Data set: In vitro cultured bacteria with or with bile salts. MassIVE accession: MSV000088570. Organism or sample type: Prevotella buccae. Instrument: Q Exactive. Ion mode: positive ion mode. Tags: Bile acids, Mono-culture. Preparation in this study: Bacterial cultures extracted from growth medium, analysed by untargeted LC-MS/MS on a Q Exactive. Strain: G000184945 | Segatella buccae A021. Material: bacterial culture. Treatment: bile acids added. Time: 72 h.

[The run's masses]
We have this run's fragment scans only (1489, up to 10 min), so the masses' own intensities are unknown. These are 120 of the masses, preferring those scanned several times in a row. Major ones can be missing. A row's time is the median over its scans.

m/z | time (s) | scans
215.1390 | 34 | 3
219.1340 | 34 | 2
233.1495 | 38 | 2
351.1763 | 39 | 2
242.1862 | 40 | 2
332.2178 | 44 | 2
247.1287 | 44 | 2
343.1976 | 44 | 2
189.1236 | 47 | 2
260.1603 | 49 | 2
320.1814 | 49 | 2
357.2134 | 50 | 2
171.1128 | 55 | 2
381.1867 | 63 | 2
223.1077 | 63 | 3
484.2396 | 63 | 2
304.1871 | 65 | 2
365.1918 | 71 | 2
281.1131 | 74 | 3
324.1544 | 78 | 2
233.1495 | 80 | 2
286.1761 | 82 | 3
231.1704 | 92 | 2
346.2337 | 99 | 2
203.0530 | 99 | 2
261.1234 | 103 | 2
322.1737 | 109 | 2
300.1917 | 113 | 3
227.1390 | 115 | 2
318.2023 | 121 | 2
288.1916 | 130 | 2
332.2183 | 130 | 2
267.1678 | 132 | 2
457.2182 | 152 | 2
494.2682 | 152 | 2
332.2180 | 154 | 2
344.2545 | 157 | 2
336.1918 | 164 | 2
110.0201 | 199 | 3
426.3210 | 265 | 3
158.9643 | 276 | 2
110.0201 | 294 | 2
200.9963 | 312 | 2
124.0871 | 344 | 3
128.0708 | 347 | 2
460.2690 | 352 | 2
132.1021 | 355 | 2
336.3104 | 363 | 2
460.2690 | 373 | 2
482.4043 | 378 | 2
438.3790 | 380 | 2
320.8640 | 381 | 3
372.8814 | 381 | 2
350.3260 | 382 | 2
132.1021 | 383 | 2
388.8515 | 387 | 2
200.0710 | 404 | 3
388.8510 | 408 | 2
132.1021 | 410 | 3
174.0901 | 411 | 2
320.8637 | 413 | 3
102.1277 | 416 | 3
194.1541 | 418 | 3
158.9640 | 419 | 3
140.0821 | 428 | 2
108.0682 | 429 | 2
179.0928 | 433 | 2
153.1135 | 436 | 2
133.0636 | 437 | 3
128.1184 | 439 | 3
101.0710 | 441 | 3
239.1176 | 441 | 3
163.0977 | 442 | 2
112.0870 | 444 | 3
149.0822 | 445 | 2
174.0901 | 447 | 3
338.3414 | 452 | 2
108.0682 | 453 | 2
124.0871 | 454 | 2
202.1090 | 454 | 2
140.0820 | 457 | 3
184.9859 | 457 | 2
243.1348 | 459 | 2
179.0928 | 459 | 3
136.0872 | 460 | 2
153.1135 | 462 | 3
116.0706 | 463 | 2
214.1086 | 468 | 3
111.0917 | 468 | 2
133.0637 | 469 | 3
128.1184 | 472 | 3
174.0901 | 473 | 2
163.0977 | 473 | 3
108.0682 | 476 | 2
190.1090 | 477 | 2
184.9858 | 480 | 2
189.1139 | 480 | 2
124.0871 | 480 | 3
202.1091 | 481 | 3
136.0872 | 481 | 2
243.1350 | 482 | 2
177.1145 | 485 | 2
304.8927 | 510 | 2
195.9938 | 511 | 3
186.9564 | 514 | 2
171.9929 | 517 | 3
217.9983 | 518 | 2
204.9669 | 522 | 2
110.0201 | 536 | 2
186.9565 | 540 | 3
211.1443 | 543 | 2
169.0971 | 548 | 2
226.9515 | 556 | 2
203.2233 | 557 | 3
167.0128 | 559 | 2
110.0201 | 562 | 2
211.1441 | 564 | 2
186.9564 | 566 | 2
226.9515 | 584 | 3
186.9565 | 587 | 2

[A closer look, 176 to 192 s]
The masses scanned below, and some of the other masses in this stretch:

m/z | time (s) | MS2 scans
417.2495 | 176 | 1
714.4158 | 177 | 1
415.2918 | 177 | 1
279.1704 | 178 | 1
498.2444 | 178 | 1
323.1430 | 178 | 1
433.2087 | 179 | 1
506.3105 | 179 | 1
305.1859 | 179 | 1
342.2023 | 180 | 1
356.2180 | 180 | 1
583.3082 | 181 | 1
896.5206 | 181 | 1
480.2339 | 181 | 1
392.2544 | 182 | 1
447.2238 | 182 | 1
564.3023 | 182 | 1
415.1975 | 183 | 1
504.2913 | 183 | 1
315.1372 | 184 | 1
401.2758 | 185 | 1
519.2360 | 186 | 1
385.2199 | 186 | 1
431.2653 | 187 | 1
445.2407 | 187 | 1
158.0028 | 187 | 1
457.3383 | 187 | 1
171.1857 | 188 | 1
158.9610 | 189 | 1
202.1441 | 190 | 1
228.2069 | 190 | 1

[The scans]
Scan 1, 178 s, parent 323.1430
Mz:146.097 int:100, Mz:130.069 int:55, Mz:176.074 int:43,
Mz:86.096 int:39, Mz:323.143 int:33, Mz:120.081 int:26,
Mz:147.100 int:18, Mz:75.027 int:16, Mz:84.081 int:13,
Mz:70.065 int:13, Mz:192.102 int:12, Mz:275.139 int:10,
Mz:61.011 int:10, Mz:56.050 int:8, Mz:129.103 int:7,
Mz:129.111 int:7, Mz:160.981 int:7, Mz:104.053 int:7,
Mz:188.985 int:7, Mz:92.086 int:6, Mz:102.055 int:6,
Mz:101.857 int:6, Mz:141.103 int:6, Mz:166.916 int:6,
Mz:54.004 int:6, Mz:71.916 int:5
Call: Neutral losses: CH4S to 275.139. Low-mass fragments fit 146.097 C10H12N+, 129.103 C6H13N2O+, 120.081 C8H10N+, 102.055 C4H8NO2+, 86.096 C5H12N+, 84.081 C5H10N+, 70.065 C4H8N+, 56.050 C3H6N+. Ranked ion formulas (unconfirmed): C16H23N2O3S+, score 0.13. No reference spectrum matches.

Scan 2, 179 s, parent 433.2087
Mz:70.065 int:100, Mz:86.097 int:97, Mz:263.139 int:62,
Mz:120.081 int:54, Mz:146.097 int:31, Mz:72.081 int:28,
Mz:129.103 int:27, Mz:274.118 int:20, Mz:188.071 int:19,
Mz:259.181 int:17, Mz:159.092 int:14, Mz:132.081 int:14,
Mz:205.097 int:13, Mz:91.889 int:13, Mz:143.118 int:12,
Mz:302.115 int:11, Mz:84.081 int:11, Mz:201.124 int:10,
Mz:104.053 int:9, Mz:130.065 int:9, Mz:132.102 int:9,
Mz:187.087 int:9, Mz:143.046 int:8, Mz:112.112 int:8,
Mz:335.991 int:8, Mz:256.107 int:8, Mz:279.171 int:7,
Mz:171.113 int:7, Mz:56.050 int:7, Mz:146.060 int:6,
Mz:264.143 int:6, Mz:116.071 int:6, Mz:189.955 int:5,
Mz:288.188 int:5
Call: [M+H]+ of C21H28N4O6; a weak lead is CC(C)C(N)C(=O)NC(CCC(=O)O)C(=O)NC(Cc1c[nH]c2ccccc12)C(=O)O or something close to it. A better scan would help confirm this. (p = 0.51).
Annotated peaks: 302.115 = C15H16N3O4+; 279.171 = C15H23N2O3+; 274.118 = C14H16N3O3+; 263.139 = C14H19N2O3+; 259.181 = C16H23N2O+; 256.107 = C14H14N3O2+; 205.097 = C11H13N2O2+; 201.124 = C9H17N2O3+; 188.071 = C11H10NO2+; 187.087 = C11H11N2O+; 171.113 = C8H15N2O2+; 159.092 = C10H11N2+; 146.097 = C10H12N+; 146.060 = C9H8NO+; 143.118 = C7H15N2O+; 143.046 = C5H7N2O3+; 132.102 = C6H14NO2+; 132.081 = C9H10N+; 130.065 = C9H8N+; 129.103 = C6H13N2O+; 120.081 = C8H10N+; 116.071 = C5H10NO2+; 112.112 = C7H14N+; 86.097 = C5H12N+; 84.081 = C5H10N+; 72.081 = C4H10N+; 70.065 = C4H8N+; 56.050 = C3H6N+
Chance of each structure for C21H28N4O6 [M+H]+: CC(C)C(N)C(=O)NC(CCC(=O)O)C(=O)NC(Cc1c[nH]c2ccccc12)C(=O)O: 0.28; CC(C)C(NC(=O)C(N)CCC(=O)O)C(=O)NC(Cc1c[nH]c2ccccc12)C(=O)O: 0.05; not listed: 0.67

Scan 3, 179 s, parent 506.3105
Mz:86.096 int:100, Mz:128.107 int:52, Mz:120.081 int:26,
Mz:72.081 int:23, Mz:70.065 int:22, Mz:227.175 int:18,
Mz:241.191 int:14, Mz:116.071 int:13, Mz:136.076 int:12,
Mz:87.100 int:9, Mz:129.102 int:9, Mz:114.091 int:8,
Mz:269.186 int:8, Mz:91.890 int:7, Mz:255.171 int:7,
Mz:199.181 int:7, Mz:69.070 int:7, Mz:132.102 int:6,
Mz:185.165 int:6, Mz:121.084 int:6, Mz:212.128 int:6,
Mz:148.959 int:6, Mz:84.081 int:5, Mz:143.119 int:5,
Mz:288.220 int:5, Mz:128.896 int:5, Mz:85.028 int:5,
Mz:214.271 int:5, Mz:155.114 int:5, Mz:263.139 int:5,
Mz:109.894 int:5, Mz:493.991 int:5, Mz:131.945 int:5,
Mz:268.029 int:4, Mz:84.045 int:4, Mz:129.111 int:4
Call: Low-mass fragments fit 143.119 C7H15N2O+, 136.076 C8H10NO+, 132.102 C6H14NO2+, 129.102 C6H13N2O+, 128.107 C7H14NO+, 120.081 C8H10N+, 116.071 C5H10NO2+, 114.091 C6H12NO+, 86.096 C5H12N+, 84.081 C5H10N+, 72.081 C4H10N+, 70.065 C4H8N+, 69.070 C5H9+. Formula: undetermined. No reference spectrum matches.

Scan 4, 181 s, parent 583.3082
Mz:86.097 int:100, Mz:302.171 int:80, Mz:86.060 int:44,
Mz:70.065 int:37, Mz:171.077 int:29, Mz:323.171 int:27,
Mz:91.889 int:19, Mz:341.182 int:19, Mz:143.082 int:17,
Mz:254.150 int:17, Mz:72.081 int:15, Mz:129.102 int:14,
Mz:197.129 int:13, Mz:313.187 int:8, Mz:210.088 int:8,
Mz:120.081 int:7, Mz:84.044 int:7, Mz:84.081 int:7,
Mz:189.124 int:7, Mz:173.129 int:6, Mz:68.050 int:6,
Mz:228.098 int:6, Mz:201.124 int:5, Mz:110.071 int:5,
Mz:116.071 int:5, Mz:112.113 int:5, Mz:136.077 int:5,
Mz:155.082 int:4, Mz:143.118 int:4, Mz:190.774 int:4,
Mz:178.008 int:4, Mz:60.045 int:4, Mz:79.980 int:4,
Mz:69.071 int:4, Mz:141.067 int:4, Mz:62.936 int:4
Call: Ion C26H43N6O9+, likely [M+H]+ of C26H42N6O9; structure open. (p = 0.85).
Annotated peaks: 313.187 = C14H25N4O4+; 302.171 = C13H24N3O5+; 254.150 = C12H20N3O3+; 228.098 = C9H14N3O4+; 210.088 = C9H12N3O3+; 201.124 = C9H17N2O3+; 197.129 = C10H17N2O2+; 189.124 = C8H17N2O3+; 173.129 = C8H17N2O2+; 171.077 = C7H11N2O3+; 155.082 = C7H11N2O2+; 143.118 = C7H15N2O+; 143.082 = C6H11N2O2+; 136.077 = C8H10NO+; 129.102 = C6H13N2O+; 120.081 = C8H10N+; 116.071 = C5H10NO2+; 112.113 = C7H14N+; 110.071 = C5H8N3+; 86.097 = C5H12N+; 86.060 = C4H8NO+; 84.081 = C5H10N+; 84.044 = C4H6NO+; 72.081 = C4H10N+; 70.065 = C4H8N+; 68.050 = C4H6N+; 60.045 = C2H6NO+

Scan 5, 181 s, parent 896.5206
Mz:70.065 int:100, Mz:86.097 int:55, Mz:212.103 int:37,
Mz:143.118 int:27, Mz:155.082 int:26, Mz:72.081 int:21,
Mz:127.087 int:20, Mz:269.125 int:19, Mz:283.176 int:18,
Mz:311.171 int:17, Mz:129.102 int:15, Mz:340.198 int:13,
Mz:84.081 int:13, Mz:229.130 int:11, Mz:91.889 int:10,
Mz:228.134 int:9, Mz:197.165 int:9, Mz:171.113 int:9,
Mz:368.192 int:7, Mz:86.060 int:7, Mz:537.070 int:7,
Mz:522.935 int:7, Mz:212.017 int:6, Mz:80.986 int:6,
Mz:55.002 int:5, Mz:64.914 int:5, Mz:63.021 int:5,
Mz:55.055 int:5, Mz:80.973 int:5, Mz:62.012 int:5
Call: Best ion formula, uncertain: C45H70N9O10+. A better scan would help confirm this. (p = 0.59).
Annotated peaks: 340.198 = C15H26N5O4+; 269.125 = C11H17N4O4+; 229.130 = C9H17N4O3+; 228.134 = C10H18N3O3+; 212.103 = C9H14N3O3+; 197.165 = C11H21N2O+; 171.113 = C8H15N2O2+; 155.082 = C7H11N2O2+; 143.118 = C7H15N2O+; 129.102 = C6H13N2O+; 127.087 = C6H11N2O+; 86.097 = C5H12N+; 86.060 = C4H8NO+; 84.081 = C5H10N+; 72.081 = C4H10N+; 70.065 = C4H8N+; 55.055 = C4H7+

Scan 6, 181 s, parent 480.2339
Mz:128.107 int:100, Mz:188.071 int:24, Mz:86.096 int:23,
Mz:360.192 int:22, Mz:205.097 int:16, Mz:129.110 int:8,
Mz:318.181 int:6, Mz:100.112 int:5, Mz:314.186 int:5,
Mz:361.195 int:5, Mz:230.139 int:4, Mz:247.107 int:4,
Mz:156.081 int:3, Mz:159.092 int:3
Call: Ion C23H34N3O8+, likely [M+H]+ of C23H33N3O8; structure open. (p = 0.79).
Annotated peaks: 360.192 = C19H26N3O4+; 318.181 = C17H24N3O3+; 314.186 = C18H24N3O2+; 230.139 = C11H20NO4+; 205.097 = C11H13N2O2+; 188.071 = C11H10NO2+; 128.107 = C7H14NO+; 100.112 = C6H14N+; 86.096 = C5H12N+

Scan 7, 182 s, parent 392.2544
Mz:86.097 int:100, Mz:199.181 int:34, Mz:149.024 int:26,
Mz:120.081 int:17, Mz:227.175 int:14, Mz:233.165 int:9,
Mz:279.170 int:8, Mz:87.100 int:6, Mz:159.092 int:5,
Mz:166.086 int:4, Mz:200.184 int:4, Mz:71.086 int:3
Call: [M+H]+ of C21H33N3O4; a weak lead is Leu-Leu-Phe, CC(C)CC(N)C(=O)NC(CC(C)C)C(=O)NC(Cc1ccccc1)C(=O)O or something close to it. (p = 0.52).
Annotated peaks: 279.170 = C15H23N2O3+; 233.165 = C14H21N2O+; 227.175 = C12H23N2O2+; 199.181 = C11H23N2O+; 166.086 = C9H12NO2+; 159.092 = C10H11N2+; 149.024 = C8H5O3+; 120.081 = C8H10N+; 86.097 = C5H12N+
Chance of each structure for C21H33N3O4 [M+H]+: Leu-Leu-Phe, CC(C)CC(N)C(=O)NC(CC(C)C)C(=O)NC(Cc1ccccc1)C(=O)O: 0.23; Leu-Ile-Phe, CCC(C)C(NC(=O)C(N)CC(C)C)C(=O)NC(Cc1ccccc1)C(=O)O: 0.10; Ile-Leu-Phe, CCC(C)C(N)C(=O)NC(CC(C)C)C(=O)NC(Cc1ccccc1)C(=O)O: 0.06; Ile-Ile-Phe, CCC(C)C(N)C(=O)NC(C(=O)NC(Cc1ccccc1)C(=O)O)C(C)CC: 0.06; not listed: 0.55

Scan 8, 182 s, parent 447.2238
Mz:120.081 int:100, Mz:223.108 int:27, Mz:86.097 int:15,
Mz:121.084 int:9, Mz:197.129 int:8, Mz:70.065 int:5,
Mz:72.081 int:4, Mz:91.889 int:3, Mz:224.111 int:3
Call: Ion C22H31N4O6+, likely [M+H]+ of C22H30N4O6; structure open. (p = 0.76). Class: Polypeptides.
Annotated peaks: 223.108 = C11H15N2O3+; 197.129 = C10H17N2O2+; 120.081 = C8H10N+; 86.097 = C5H12N+; 70.065 = C4H8N+

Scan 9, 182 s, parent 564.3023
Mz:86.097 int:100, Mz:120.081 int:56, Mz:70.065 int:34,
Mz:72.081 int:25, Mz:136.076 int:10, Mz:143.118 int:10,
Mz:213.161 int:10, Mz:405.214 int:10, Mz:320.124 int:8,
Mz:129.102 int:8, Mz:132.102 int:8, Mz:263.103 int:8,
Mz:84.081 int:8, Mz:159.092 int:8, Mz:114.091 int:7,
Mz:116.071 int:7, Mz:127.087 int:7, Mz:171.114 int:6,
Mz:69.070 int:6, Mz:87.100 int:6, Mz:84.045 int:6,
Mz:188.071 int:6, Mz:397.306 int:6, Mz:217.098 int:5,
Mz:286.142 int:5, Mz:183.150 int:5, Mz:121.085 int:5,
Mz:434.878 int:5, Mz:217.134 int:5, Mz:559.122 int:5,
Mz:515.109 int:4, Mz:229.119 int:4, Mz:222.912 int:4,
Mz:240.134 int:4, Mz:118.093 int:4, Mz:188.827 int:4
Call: Ion C27H42N5O8+, likely [M+H]+ of C27H41N5O8; structure open. (p = 0.90). Class: Polypeptides. A better scan would help confirm this.
Annotated peaks: 405.214 = C20H29N4O5+; 320.124 = C15H18N3O5+; 263.103 = C13H15N2O4+; 240.134 = C11H18N3O3+; 229.119 = C10H17N2O4+; 217.134 = C13H17N2O+; 217.098 = C12H13N2O2+; 213.161 = C11H21N2O2+; 188.071 = C11H10NO2+; 183.150 = C10H19N2O+; 171.114 = C8H15N2O2+; 159.092 = C10H11N2+; 143.118 = C7H15N2O+; 136.076 = C8H10NO+; 132.102 = C6H14NO2+; 129.102 = C6H13N2O+; 127.087 = C6H11N2O+; 120.081 = C8H10N+; 116.071 = C5H10NO2+; 114.091 = C6H12NO+; 86.097 = C5H12N+; 84.081 = C5H10N+; 84.045 = C4H6NO+; 72.081 = C4H10N+; 70.065 = C4H8N+; 69.070 = C5H9+

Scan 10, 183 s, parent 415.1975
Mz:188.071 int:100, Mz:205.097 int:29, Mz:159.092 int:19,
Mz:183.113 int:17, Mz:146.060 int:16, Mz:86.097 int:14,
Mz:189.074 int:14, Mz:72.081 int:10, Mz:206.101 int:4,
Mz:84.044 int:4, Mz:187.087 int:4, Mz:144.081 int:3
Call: Elutes with scan 2, and the two masses fit one molecule, C21H28N4O6, as [M+H]+ there and [M+H-H2O]+ here. The ion is then C21H27N4O5+.
Annotated peaks: 205.097 = C11H13N2O2+; 188.071 = C11H10NO2+; 183.113 = C9H15N2O2+; 159.092 = C10H11N2+; 146.060 = C9H8NO+; 86.097 = C5H12N+; 72.081 = C4H10N+
Chance of each structure for C21H26N4O5 [M+H]+: CC(C)C(NC(=O)C1CCC(=O)N1)C(=O)NC(Cc1c[nH]c2ccccc12)C(=O)O (in silico): 0.14; not listed: 0.86

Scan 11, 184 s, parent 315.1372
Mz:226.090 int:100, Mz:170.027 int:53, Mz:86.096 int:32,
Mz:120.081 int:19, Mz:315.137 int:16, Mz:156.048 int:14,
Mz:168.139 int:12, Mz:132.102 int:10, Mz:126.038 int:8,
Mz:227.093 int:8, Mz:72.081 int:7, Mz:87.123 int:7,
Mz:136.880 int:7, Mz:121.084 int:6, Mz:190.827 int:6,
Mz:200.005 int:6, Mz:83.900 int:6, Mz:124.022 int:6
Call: Ranked ion formulas (unconfirmed): C14H23N2O4S+, score 0.77. Top candidate: [M+H]+ of C14H22N2O4S. If C14H23N2O4S+: fragments: 226.090 C11H16NO2S+, 170.027 C7H8NO2S+, 168.139 C10H18NO+, 156.048 C7H10NOS+, 132.102 C6H14NO2+, 126.038 C6H8NS+, 124.022 C6H6NS+, 120.081 C8H10N+, 86.096 C5H12N+, 72.081 C4H10N+. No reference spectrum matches.

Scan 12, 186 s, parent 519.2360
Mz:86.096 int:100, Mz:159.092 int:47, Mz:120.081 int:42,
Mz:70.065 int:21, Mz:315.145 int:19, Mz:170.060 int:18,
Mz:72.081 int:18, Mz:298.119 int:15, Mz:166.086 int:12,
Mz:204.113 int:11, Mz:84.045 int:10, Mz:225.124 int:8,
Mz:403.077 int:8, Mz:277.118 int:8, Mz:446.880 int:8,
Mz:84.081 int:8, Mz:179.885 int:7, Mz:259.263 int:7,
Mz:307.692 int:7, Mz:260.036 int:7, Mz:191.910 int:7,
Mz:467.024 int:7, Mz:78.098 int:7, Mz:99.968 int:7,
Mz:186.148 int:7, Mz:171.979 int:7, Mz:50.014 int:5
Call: Low-mass fragments fit 159.092 C10H11N2+, 120.081 C8H10N+, 86.096 C5H12N+, 84.081 C5H10N+, 84.045 C4H6NO+, 72.081 C4H10N+, 70.065 C4H8N+. Formula: undetermined. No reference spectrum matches.

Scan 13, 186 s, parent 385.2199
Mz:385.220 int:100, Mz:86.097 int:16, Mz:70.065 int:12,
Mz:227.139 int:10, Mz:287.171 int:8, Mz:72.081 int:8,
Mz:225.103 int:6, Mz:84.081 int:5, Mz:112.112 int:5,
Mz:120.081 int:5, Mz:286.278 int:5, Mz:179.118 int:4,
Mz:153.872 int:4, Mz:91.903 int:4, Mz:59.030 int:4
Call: Low-mass fragments fit 120.081 C8H10N+, 112.112 C7H14N+, 86.097 C5H12N+, 84.081 C5H10N+, 72.081 C4H10N+, 70.065 C4H8N+. Formula: undetermined. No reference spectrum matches.

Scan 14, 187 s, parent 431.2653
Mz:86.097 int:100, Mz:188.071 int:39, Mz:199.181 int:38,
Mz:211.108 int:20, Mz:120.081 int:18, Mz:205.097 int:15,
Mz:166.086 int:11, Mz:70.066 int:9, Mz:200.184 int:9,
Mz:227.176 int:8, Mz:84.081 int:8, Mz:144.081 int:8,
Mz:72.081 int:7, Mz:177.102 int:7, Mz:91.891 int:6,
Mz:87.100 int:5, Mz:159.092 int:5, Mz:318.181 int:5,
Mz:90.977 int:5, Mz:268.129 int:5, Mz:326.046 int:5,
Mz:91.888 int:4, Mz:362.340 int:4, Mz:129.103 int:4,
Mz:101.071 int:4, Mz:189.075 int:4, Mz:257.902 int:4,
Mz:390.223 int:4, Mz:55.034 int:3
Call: Ion C23H35N4O4+, likely [M+H]+ of C23H34N4O4; structure open. (p = 0.97).
Annotated peaks: 318.181 = C17H24N3O3+; 268.129 = C12H18N3O4+; 227.176 = C12H23N2O2+; 211.108 = C10H15N2O3+; 205.097 = C11H13N2O2+; 199.181 = C11H23N2O+; 188.071 = C11H10NO2+; 177.102 = C10H13N2O+; 166.086 = C9H12NO2+; 159.092 = C10H11N2+; 144.081 = C10H10N+; 129.103 = C6H13N2O+; 120.081 = C8H10N+; 101.071 = C4H9N2O+; 86.097 = C5H12N+; 84.081 = C5H10N+; 72.081 = C4H10N+; 70.066 = C4H8N+
Chance of each structure for C23H34N4O4 [M+H]+: CC(C)CC(N)C(=O)NC(CC(C)C)C(=O)NC(Cc1c[nH]c2ccccc12)C(=O)O: 0.17; CCC(C)C(N)C(=O)NC(CC(C)C)C(=O)NC(Cc1c[nH]c2ccccc12)C(=O)O: 0.12; CCC(C)C(NC(=O)C(N)CC(C)C)C(=O)NC(Cc1c[nH]c2ccccc12)C(=O)O: 0.10; CCC(C)C(N)C(=O)NC(C(=O)NC(Cc1c[nH]c2ccccc12)C(=O)O)C(C)CC: 0.08; not listed: 0.53

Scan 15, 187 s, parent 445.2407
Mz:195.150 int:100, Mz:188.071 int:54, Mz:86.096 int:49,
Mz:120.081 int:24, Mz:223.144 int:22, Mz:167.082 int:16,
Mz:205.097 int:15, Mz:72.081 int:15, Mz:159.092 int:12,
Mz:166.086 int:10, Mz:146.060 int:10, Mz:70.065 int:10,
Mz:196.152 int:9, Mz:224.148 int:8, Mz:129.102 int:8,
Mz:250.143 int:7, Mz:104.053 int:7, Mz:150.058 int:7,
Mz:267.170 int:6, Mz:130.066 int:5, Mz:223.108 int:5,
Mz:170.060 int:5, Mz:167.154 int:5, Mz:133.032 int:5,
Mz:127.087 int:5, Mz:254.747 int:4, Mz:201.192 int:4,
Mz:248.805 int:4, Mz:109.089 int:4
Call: Best ion formula, uncertain: C18H33N6O7+. The call may need more than this one scan. (p = 0.58).
Annotated peaks: 267.170 = C14H23N2O3+; 223.144 = C12H19N2O2+; 223.108 = C11H15N2O3+; 205.097 = C11H13N2O2+; 195.150 = C11H19N2O+; 188.071 = C11H10NO2+; 170.060 = C11H8NO+; 167.154 = C10H19N2+; 167.082 = C8H11N2O2+; 166.086 = C9H12NO2+; 159.092 = C10H11N2+; 146.060 = C9H8NO+; 130.066 = C9H8N+; 129.102 = C6H13N2O+; 127.087 = C6H11N2O+; 120.081 = C8H10N+; 86.096 = C5H12N+; 72.081 = C4H10N+; 70.065 = C4H8N+

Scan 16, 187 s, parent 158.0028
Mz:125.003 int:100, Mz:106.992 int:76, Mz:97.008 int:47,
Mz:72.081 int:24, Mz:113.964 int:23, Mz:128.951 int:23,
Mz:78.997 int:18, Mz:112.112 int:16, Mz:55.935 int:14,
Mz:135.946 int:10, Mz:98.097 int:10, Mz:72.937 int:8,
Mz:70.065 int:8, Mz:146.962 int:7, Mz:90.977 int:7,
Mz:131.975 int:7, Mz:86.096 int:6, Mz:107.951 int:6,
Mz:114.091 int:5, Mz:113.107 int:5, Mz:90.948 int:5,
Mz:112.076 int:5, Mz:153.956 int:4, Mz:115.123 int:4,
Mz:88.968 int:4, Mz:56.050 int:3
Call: Formula: undetermined. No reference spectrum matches.

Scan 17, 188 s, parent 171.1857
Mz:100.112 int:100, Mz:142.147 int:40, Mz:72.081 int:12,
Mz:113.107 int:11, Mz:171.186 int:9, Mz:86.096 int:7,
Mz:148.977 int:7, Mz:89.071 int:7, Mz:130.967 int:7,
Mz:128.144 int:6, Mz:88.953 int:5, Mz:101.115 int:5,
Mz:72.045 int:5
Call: Ion C10H23N2+, likely [M+H]+ of C10H22N2; structure open. (p = 0.89).
Annotated peaks: 171.186 = precursor; 128.144 = C8H18N+ loss of C2H5N; 113.107 = C6H13N2+ loss of C4H10; 100.112 = C6H14N+ loss of C4H9N; 86.096 = C5H12N+ loss of C5H11N; 72.081 = C4H10N+ loss of C6H13N
Chance of each structure for C10H22N2 [M+H]+: N,N,N',N'-tetraethylethene-1,2-diamine, CCN(C=CN(CC)CC)CC: 0.17; not listed: 0.83

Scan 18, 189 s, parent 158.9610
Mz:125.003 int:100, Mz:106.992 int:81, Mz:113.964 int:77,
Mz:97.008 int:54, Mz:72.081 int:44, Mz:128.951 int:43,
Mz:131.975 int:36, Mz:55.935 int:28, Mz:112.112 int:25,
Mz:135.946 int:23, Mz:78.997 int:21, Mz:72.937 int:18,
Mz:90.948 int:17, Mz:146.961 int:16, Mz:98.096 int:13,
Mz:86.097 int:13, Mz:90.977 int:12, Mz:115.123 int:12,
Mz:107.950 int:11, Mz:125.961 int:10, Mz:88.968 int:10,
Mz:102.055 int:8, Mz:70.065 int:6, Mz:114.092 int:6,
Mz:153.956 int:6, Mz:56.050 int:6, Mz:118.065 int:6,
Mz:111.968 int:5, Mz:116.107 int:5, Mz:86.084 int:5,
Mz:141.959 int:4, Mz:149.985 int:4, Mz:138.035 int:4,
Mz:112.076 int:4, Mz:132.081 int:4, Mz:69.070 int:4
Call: Reads as inorganic or metal-containing ion. (p = 0.80)

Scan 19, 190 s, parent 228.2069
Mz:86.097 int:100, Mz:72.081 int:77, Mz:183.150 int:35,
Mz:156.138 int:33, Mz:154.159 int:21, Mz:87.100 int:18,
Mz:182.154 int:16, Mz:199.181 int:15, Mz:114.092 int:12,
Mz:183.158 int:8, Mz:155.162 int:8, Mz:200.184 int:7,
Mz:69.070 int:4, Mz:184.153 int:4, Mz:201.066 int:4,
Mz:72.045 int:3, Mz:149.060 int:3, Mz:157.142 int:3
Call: The ion is C12H26N3O+. A better scan would help confirm this. (p = 0.94).
Annotated peaks: 199.181 = C11H23N2O+ loss of CH3N; 183.150 = C10H19N2O+ loss of C2H7N; 182.154 = C11H20NO+ loss of CH6N2; 156.138 = C9H18NO+ loss of C3H8N2; 154.159 = C10H20N+ loss of C2H6N2O; 114.092 = C6H12NO+; 86.097 = C5H12N+; 72.081 = C4H10N+; 69.070 = C5H9+

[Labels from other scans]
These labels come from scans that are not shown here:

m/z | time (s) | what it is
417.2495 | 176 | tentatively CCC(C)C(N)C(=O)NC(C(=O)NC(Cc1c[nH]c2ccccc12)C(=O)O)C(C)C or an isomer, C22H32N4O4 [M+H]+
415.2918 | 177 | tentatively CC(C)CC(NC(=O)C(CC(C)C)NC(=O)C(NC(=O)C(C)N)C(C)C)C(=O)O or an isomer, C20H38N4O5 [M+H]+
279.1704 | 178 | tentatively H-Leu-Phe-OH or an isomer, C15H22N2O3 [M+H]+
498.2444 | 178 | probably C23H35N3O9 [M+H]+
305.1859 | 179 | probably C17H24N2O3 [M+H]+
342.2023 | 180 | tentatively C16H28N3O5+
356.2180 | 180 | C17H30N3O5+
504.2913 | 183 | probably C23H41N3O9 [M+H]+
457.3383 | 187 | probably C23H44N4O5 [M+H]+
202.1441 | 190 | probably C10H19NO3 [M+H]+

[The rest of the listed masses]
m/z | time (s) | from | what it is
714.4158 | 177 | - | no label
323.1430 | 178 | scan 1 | no label
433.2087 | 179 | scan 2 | tentatively CC(C)C(N)C(=O)NC(CCC(=O)O)C(=O)NC(Cc1c[nH]c2ccccc12)C(=O)O or an isomer, C21H28N4O6 [M+H]+
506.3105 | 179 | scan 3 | no label
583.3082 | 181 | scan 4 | probably C26H42N6O9 [M+H]+
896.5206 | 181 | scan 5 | tentatively C45H70N9O10+
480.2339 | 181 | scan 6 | probably C23H33N3O8 [M+H]+
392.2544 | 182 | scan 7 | tentatively Leu-Leu-Phe or an isomer, C21H33N3O4 [M+H]+
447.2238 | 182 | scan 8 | probably C22H30N4O6 [M+H]+
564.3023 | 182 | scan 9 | probably C27H41N5O8 [M+H]+
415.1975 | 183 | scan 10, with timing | probably [M+H-H2O]+ of the molecule that gives 433.2087 (C21H28N4O6)
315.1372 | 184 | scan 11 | no label
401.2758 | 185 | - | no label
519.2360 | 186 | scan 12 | no label
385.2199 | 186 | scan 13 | no label
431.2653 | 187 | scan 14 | probably C23H34N4O4 [M+H]+
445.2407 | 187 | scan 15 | tentatively C18H33N6O7+
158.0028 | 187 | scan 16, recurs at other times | no label (perhaps background, or a peak's tail)
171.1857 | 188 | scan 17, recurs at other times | probably C10H22N2 [M+H]+ (perhaps background, or a peak's tail)
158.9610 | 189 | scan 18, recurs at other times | probably an inorganic or metal-containing ion (perhaps background, or a peak's tail)
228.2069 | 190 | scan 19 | probably C12H26N3O+

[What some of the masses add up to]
- At 179 s, 2 masses probably come from one molecule, tentatively CC(C)C(N)C(=O)NC(CCC(=O)O)C(=O)NC(Cc1c[nH]c2ccccc12)C(=O)O or an isomer (C21H28N4O6): 433.2087 [M+H]+ and 415.1975 [M+H-H2O]+.